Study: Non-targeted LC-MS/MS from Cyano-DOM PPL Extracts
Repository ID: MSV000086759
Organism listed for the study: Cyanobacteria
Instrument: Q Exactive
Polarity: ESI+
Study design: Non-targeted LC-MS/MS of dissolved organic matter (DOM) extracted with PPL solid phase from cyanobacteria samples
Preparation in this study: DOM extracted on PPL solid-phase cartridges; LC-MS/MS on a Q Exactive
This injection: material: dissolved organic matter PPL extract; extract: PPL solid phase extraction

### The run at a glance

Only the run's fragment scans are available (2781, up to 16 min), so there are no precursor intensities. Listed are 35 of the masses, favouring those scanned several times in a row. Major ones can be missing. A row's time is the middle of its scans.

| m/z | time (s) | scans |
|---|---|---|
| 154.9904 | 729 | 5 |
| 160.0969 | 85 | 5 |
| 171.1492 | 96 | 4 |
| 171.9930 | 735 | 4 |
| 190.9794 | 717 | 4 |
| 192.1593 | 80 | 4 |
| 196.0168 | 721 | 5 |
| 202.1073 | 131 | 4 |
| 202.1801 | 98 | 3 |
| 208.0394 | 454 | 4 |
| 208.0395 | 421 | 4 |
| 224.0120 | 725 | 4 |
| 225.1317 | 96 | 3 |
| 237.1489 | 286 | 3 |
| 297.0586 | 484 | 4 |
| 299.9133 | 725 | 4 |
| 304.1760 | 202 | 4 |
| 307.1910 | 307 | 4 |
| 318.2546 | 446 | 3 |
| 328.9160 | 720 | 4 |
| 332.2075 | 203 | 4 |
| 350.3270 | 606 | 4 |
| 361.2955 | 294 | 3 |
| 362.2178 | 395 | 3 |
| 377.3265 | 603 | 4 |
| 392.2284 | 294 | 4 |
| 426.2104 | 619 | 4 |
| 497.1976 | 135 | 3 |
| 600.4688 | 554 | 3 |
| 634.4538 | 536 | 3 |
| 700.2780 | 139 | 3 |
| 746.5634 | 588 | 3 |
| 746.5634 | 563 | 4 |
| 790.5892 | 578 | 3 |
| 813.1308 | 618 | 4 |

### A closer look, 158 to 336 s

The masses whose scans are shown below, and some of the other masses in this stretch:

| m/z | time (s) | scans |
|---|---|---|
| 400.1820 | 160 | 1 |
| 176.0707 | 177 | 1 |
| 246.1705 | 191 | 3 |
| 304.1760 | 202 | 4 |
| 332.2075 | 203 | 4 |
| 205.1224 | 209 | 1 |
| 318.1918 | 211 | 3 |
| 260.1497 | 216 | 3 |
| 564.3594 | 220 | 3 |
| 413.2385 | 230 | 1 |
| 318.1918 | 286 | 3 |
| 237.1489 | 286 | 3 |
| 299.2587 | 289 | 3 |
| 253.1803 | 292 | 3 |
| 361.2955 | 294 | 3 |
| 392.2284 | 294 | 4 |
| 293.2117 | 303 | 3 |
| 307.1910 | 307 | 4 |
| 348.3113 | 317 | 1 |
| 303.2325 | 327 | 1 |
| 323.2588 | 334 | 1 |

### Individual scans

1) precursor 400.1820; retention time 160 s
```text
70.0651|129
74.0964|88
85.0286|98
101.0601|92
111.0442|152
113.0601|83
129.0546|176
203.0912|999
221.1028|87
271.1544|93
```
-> Likely formula C15H26O11 ([M+NH4]+, ion C15H30NO11+).
Peak assignments:
- 85.0286 C4H5O2+
- 101.0601 C5H9O2+
- 111.0442 C6H7O2+
- 113.0601 C6H9O2+
- 129.0546 C6H9O3+
- 203.0912 C9H15O5+
- 221.1028 C9H17O6+
- 271.1544 C14H23O5+

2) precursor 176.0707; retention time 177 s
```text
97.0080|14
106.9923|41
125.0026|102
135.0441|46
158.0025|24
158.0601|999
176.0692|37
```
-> Likely formula C10H9NO2 ([M+H]+, ion C10H10NO2+).
Peak assignments:
- 135.0441 C8H7O2+
- 158.0601 C10H8NO+
- 176.0692 C10H10NO2+ (precursor)

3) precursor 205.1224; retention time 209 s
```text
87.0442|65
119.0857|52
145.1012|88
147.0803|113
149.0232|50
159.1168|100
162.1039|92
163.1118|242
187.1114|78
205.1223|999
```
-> Ion formula C13H17O2+; adduct and structure open.
Peak assignments:
- 87.0442 C4H7O2+
- 119.0857 C9H11+
- 145.1012 C11H13+
- 147.0803 C10H11O+
- 159.1168 C12H15+
- 162.1039 C11H14O+•
- 163.1118 C11H15O+
- 187.1114 C13H15O+
- 205.1223 C13H17O2+ (precursor)

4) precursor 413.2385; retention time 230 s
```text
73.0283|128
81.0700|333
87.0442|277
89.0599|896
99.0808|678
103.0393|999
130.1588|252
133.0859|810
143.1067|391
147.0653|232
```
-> Likely formula C18H36O10 ([M+H]+, ion C18H37O10+).
Peak assignments:
- 73.0283 C3H5O2+
- 81.0700 C6H9+
- 87.0442 C4H7O2+
- 89.0599 C4H9O2+
- 99.0808 C6H11O+
- 103.0393 C4H7O3+
- 133.0859 C6H13O3+
- 143.1067 C8H15O2+
- 147.0653 C6H11O4+

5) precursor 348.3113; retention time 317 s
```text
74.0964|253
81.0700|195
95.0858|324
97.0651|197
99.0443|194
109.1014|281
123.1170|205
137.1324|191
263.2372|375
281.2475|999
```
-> Ion formula C19H42NO4+; adduct and structure open.
Peak assignments:
- 81.0700 C6H9+
- 95.0858 C7H11+
- 97.0651 C6H9O+
- 99.0443 C5H7O2+
- 109.1014 C8H13+
- 123.1170 C9H15+
- 137.1324 C10H17+
- 263.2372 C18H31O+
- 281.2475 C18H33O2+

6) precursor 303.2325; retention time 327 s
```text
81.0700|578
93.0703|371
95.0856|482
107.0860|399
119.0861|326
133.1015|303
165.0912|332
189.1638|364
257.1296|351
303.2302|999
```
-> Ion formula C20H31O2+; adduct and structure open.
Peak assignments:
- 81.0700 C6H9+
- 93.0703 C7H9+
- 95.0856 C7H11+
- 107.0860 C8H11+
- 119.0861 C9H11+
- 133.1015 C10H13+
- 165.0912 C10H13O2+
- 189.1638 C14H21+
- 303.2302 C20H31O2+ (precursor)

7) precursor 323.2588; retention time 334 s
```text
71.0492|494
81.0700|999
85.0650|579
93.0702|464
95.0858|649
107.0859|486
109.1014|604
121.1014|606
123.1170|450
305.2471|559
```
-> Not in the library, but it fragments like Androstane-3,17-diol (CC12CCC3C(CCC4CC(O)CCC43C)C1CCC2O) offset by +30.0106 = +CH2O. Ion C20H35O3+, neutral C20H34O3. The scaffold is a hypothesis.
Peak assignments:
- 71.0492 C4H7O+
- 81.0700 C6H9+
- 85.0650 C5H9O+
- 93.0702 C7H9+
- 95.0858 C7H11+
- 107.0859 C8H11+
- 109.1014 C8H13+
- 121.1014 C9H13+
- 123.1170 C9H15+
- 305.2471 C20H33O2+

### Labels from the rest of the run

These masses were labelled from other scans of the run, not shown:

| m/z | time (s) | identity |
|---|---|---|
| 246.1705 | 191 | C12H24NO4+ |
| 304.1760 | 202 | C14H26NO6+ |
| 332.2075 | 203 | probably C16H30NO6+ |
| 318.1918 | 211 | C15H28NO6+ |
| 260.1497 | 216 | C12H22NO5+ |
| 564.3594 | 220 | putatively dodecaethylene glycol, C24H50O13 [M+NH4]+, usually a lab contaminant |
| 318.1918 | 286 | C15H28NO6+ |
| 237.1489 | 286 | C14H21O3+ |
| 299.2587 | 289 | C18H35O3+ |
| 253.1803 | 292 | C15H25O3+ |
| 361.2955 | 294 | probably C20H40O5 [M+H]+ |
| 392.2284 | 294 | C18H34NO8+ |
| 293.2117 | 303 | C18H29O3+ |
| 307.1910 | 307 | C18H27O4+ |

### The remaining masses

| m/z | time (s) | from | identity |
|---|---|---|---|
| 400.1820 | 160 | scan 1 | probably C15H26O11 [M+NH4]+ |
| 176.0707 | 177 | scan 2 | probably C10H9NO2 [M+H]+ |
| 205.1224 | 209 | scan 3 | C13H17O2+ |
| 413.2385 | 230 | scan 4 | probably C18H36O10 [M+H]+ |
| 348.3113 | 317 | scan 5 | C19H42NO4+ |
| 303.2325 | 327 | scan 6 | C20H31O2+ |
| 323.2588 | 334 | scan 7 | C20H35O3+ |